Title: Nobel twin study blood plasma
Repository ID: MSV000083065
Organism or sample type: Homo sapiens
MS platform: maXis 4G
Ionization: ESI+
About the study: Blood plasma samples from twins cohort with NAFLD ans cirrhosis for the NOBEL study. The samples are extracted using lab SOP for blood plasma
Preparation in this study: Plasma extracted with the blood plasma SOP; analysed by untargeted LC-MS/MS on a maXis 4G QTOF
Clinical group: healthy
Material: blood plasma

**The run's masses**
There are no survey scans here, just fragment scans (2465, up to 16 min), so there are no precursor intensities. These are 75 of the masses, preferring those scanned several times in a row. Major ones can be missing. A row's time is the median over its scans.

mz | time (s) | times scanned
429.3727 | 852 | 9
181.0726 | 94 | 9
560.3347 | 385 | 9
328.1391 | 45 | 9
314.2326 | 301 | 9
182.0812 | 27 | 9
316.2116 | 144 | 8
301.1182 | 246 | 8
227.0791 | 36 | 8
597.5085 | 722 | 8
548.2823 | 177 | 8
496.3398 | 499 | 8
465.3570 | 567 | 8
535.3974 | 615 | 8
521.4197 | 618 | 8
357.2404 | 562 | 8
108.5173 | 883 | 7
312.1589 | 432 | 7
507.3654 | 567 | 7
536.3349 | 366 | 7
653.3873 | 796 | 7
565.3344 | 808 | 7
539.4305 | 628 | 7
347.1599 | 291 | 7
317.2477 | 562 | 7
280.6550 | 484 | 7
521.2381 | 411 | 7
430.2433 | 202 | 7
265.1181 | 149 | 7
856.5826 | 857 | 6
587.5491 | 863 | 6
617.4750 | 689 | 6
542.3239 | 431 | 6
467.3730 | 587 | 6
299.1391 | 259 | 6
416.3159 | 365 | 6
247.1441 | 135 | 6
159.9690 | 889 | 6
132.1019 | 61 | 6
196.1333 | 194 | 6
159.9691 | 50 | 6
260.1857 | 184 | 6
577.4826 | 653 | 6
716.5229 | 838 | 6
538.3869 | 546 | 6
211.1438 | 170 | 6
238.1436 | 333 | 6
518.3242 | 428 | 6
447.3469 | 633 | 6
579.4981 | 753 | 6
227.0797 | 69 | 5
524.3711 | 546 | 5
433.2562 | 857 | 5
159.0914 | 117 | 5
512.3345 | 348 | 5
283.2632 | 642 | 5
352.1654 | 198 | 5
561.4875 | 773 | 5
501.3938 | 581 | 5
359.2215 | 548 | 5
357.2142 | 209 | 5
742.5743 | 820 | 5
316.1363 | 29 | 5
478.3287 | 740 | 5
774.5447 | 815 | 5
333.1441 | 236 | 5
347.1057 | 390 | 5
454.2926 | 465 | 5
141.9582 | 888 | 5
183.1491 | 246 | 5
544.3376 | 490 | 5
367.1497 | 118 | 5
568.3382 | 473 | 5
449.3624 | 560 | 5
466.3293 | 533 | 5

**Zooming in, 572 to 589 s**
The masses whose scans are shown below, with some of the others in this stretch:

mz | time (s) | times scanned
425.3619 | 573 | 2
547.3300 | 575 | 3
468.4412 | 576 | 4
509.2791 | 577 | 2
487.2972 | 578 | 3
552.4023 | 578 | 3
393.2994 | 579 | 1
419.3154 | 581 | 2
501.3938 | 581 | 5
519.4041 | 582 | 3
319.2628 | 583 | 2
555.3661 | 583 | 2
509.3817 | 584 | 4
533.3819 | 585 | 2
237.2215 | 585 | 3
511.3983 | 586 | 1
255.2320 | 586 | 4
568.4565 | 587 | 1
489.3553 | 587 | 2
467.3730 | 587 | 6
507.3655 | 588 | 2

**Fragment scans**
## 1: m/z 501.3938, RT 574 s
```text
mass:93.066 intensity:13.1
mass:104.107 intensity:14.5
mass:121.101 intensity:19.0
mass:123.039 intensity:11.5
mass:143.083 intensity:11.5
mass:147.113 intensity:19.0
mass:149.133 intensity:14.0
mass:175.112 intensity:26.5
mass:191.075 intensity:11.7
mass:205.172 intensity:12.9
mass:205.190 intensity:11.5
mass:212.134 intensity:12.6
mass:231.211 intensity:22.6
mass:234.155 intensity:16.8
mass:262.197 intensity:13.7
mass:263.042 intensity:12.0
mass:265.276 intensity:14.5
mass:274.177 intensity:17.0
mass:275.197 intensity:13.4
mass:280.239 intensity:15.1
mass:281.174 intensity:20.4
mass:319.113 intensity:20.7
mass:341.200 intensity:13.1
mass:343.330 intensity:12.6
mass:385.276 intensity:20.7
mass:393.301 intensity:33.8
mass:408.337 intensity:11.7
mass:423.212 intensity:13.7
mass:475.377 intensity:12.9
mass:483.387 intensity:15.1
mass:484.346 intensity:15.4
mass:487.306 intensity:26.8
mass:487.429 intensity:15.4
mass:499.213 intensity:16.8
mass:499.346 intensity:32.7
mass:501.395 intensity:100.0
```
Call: Assigned ions: 281.174 C16H25O4+, 175.112 C12H15O+. Best ion formula, uncertain: C32H53O4+. Some main peaks are unassigned, so the spectrum may be mixed.

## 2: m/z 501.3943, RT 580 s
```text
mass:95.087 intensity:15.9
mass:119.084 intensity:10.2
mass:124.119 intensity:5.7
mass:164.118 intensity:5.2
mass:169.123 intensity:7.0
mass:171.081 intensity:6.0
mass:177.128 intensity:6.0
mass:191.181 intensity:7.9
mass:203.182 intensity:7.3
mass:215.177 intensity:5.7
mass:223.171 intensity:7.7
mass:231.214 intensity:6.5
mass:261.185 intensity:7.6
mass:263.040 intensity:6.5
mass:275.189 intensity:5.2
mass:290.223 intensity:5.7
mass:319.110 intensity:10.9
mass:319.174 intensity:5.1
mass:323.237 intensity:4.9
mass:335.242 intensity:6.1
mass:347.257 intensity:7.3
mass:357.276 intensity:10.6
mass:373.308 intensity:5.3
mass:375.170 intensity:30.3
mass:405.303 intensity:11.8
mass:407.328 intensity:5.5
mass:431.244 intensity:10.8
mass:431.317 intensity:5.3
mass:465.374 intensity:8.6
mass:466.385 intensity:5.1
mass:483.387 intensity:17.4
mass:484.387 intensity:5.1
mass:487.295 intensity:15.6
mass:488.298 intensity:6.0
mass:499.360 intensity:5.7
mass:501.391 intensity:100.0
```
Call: Mass differences fit 2 H2O to 465.374. The ion is C32H53O4+. This scan alone may not settle the call.

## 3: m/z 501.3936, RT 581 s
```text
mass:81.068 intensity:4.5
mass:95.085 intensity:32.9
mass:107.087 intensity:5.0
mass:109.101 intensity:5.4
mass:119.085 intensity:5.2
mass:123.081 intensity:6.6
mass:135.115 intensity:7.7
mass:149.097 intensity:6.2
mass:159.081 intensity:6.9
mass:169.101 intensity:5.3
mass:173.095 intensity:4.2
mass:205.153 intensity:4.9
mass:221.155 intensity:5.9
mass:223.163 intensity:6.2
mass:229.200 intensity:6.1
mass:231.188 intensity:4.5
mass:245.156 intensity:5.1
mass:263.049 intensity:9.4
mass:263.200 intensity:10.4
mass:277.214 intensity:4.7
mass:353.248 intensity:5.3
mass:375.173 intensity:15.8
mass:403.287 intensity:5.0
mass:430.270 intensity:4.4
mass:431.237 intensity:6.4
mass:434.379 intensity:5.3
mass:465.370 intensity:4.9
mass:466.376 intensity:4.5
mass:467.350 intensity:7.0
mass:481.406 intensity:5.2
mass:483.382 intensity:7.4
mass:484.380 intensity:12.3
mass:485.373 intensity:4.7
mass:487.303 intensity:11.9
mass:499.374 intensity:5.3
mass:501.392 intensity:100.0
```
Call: Mass differences fit H2O to 483.382. Assigned product ions: 483.382 C32H51O3+, 467.350 C31H47O3+, 263.200 C17H27O2+, 95.085 C7H11+. The ion is C32H53O4+.

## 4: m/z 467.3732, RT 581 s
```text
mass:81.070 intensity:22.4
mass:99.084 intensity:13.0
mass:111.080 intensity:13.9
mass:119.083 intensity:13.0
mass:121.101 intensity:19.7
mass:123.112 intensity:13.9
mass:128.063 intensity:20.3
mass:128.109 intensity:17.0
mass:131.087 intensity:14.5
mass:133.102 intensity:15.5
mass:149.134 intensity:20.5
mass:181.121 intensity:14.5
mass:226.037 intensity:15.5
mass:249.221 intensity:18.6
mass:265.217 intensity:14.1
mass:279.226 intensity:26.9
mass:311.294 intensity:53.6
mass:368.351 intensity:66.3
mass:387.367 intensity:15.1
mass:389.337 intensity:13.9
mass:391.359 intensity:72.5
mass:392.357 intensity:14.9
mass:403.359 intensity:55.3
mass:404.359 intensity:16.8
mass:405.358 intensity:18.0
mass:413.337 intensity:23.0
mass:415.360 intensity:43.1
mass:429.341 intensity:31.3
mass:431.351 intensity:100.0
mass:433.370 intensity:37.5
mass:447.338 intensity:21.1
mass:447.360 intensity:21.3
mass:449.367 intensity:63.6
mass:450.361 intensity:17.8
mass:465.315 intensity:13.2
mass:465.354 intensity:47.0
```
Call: Mass differences fit 2 H2O to 431.351. Assigned product ions: 431.351 C28H47O3+, 311.294 C20H39O2+. Best ion formula, uncertain: C28H51O5+.

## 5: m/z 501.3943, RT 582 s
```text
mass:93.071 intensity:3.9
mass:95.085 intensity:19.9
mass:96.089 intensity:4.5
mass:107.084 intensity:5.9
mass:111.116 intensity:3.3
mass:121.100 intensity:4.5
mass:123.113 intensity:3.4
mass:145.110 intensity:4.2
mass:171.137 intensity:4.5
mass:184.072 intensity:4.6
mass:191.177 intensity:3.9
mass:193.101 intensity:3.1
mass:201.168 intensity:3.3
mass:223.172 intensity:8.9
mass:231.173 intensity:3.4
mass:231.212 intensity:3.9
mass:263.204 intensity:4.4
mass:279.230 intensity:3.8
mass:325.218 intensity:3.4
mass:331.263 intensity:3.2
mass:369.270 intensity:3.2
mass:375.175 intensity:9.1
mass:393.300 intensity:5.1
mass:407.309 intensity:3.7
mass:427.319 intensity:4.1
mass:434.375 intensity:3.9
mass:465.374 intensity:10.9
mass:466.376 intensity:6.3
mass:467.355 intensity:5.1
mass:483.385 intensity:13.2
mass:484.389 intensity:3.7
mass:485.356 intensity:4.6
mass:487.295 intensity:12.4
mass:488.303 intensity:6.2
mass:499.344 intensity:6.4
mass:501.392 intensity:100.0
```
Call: Mass differences fit 2 H2O to 465.374. The ion is C32H53O4+. This scan alone may not settle the call.

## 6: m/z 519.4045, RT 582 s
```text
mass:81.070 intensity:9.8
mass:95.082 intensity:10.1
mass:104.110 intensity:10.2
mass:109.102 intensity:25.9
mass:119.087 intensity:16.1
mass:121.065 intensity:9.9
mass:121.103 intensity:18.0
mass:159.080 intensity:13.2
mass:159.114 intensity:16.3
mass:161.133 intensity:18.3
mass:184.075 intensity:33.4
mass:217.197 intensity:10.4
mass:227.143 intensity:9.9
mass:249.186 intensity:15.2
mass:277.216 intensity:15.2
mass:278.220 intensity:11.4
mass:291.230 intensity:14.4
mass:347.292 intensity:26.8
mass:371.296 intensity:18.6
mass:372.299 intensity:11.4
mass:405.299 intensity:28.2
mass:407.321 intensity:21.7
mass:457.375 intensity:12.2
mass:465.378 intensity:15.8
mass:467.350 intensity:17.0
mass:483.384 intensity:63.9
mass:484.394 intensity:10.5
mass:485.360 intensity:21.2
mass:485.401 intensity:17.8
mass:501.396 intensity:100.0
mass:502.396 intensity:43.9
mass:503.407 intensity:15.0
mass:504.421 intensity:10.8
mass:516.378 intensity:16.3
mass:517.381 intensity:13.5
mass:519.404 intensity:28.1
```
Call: Low-mass fragments fit 121.065 C8H9O+, 81.070 C6H9+. No confident formula. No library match.

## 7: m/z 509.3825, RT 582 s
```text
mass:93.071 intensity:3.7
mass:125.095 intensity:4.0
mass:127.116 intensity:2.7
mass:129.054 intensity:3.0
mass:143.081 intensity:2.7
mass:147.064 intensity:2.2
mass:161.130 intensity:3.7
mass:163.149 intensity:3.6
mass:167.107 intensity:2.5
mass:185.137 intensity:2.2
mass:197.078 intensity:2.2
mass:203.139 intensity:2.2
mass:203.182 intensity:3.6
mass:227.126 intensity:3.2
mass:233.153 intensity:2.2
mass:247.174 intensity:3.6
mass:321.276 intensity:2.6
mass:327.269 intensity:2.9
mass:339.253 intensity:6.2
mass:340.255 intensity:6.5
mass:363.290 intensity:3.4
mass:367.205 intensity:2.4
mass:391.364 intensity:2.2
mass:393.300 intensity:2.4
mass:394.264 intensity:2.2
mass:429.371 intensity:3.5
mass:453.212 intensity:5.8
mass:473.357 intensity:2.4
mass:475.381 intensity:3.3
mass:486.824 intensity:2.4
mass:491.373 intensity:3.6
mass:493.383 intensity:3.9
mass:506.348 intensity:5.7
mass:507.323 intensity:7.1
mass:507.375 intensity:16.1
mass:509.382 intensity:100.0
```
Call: Best ion formula, uncertain: C30H53O6+. This scan alone may not settle the call.

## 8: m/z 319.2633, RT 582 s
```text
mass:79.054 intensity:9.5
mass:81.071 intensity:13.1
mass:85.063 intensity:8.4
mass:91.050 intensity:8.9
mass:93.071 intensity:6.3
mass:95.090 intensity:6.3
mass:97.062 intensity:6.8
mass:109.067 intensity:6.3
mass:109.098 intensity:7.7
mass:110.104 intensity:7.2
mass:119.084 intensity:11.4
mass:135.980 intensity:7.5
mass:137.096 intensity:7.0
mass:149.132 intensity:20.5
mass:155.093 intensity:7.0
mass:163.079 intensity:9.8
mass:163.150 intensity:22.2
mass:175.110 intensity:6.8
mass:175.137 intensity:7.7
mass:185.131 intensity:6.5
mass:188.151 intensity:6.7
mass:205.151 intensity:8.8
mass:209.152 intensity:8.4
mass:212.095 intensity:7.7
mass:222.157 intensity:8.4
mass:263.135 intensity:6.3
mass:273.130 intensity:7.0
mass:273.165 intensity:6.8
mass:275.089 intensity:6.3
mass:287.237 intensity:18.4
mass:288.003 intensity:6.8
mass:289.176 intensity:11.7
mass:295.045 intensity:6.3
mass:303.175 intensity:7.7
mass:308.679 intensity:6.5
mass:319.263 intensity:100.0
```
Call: Mass differences fit CH4O to 287.237. Peaks explained: 287.237 C20H31O+, 149.132 C11H17+, 81.071 C6H9+, 79.054 C6H7+. Best ion formula, uncertain: C21H35O2+.

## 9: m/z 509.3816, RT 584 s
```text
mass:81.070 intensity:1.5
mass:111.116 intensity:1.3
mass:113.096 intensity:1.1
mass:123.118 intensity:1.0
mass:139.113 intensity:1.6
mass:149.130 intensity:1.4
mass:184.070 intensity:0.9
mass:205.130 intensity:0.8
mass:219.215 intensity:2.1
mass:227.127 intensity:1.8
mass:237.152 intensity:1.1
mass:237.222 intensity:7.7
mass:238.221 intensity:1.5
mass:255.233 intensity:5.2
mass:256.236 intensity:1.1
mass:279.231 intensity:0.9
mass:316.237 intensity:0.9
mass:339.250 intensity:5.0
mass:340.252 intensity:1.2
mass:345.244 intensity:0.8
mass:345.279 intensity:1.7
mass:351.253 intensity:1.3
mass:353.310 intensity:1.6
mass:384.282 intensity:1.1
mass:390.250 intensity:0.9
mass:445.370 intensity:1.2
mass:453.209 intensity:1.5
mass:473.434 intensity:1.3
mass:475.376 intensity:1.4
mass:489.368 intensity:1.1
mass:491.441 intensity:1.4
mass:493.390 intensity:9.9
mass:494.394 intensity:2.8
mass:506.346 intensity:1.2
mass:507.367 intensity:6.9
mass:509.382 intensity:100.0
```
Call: Low-mass fragments fit 113.096 C7H13O+, 111.116 C8H15+, 81.070 C6H9+. No confident formula. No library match.

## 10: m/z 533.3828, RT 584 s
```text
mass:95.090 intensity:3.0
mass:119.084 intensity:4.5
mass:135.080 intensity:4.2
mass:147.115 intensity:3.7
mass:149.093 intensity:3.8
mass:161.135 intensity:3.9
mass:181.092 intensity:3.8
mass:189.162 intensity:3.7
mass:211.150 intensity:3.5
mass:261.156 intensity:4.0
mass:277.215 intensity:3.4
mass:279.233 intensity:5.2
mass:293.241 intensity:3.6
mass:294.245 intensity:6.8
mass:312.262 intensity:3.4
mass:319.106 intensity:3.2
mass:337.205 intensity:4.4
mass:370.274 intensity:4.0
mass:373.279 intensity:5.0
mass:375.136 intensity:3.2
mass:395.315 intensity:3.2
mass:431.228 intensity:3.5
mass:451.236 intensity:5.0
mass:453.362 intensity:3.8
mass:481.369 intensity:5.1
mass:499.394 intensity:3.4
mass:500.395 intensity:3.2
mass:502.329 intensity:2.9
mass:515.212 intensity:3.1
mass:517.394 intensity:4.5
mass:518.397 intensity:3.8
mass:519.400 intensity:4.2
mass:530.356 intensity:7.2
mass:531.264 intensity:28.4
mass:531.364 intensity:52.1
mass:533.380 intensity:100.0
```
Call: Assigned ions: 395.315 C24H43O4+, 135.080 C9H11O+. Best ion formula, uncertain: C32H53O6+.

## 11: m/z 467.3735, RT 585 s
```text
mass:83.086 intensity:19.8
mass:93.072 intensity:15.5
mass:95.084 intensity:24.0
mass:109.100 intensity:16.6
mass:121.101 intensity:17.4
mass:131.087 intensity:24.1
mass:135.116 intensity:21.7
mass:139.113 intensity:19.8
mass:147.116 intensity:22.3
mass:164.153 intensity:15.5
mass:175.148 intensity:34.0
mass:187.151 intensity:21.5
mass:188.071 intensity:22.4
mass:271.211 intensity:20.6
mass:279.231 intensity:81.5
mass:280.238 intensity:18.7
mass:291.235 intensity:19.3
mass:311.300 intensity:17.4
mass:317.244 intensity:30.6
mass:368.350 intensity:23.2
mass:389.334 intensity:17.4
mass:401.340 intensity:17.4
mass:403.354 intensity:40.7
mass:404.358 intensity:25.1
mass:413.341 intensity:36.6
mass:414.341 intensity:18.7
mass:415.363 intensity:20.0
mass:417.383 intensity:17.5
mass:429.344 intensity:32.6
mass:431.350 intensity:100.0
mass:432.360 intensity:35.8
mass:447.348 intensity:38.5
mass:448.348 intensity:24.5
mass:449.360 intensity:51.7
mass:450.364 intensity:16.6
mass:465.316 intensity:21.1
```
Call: Mass differences fit 3 H2O to 413.341. Assigned product ions: 431.350 C28H47O3+, 413.341 C28H45O2+, 279.231 C18H31O2+, 175.148 C13H19+, 135.116 C10H15+, 83.086 C6H11+. Best ion formula, uncertain: C28H51O5+.

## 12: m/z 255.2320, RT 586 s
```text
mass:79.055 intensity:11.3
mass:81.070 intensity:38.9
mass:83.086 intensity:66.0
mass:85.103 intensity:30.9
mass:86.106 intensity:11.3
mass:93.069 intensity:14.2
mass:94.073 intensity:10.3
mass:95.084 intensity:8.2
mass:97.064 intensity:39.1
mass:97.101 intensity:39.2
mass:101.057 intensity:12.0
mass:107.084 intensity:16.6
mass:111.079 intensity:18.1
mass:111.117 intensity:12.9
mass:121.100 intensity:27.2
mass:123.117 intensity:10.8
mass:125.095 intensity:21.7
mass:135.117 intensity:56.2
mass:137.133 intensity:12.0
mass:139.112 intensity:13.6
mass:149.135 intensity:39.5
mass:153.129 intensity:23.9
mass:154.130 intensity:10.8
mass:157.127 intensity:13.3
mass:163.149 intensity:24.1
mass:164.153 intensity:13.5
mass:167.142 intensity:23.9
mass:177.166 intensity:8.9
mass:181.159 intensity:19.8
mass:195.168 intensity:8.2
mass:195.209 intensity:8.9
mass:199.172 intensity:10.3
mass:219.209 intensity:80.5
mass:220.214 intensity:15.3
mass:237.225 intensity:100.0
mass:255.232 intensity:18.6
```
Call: Mass differences fit 2 H2O to 219.209. The ion is C16H31O2+. This scan alone may not settle the call.

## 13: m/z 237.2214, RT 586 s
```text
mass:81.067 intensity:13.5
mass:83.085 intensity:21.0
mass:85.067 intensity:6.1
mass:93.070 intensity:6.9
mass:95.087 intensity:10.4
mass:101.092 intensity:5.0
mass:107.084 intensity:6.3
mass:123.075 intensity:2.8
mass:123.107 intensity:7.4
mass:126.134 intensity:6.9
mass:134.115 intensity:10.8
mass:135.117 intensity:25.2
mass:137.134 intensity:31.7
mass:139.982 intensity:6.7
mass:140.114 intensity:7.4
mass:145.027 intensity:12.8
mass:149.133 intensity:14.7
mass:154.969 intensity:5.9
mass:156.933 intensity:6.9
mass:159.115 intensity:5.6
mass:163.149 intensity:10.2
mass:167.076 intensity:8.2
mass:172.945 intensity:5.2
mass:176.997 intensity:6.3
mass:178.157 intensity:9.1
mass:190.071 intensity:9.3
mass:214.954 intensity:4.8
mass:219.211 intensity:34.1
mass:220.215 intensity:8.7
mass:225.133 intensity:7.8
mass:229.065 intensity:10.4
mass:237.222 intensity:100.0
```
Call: Mass differences fit H2O to 219.211. Assigned ions: 219.211 C16H27+, 135.117 C10H15+. The ion is C16H29O+.

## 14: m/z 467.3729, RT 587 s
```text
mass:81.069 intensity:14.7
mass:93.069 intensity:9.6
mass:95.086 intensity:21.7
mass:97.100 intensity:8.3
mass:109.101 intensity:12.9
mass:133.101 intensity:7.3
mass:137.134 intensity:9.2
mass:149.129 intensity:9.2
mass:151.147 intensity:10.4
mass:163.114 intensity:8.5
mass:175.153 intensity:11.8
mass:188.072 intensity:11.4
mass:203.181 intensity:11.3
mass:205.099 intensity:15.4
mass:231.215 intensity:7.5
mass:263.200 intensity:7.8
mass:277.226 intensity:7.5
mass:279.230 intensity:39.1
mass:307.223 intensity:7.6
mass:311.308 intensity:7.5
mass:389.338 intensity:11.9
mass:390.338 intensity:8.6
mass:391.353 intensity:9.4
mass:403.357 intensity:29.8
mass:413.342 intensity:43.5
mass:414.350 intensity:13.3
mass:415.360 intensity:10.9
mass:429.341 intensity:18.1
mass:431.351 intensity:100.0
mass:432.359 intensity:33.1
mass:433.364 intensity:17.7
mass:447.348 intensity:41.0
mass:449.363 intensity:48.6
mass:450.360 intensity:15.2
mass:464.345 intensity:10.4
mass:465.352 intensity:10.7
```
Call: Mass differences fit H2O to 449.363, 2 H2O to 431.351, CH2O2 + H2O to 403.357. The ion is C28H51O5+.

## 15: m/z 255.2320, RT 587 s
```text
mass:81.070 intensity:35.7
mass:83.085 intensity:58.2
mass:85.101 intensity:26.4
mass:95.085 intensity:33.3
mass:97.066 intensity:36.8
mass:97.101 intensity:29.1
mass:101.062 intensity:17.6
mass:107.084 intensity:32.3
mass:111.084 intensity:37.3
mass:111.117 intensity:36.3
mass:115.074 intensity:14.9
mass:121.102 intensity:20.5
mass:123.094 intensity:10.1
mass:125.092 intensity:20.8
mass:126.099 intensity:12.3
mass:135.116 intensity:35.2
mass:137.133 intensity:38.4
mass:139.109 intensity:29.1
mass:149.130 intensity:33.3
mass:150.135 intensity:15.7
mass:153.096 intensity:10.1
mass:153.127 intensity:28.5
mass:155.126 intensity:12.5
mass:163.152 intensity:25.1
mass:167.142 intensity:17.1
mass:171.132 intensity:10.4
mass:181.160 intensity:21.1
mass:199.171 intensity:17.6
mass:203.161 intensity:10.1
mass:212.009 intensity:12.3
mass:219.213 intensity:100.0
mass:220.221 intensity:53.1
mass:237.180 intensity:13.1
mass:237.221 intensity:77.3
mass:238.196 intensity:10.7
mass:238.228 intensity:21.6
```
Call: Mass differences fit H2O to 237.221. Fragment formulas: 237.221 C16H29O+, 137.133 C10H17+, 111.117 C8H15+, 83.085 C6H11+. The ion is C16H31O2+.

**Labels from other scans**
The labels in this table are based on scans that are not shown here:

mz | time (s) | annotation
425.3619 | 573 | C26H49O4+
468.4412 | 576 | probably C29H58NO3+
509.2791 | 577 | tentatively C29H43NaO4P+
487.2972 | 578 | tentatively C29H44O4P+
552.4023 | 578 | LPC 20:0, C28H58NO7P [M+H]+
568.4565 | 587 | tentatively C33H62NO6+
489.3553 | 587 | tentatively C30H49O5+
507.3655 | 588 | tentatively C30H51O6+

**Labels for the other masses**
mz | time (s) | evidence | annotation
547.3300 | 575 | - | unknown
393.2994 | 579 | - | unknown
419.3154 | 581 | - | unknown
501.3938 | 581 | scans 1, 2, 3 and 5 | tentatively C32H53O4+ (the spectrum may be mixed)
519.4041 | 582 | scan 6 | unknown
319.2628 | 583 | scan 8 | tentatively C21H35O2+
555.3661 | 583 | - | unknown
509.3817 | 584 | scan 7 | tentatively C30H53O6+
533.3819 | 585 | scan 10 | tentatively C32H53O6+
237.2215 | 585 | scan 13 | probably C16H29O+
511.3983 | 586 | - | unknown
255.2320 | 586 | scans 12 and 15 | probably C16H31O2+
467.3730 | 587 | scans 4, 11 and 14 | tentatively C28H51O5+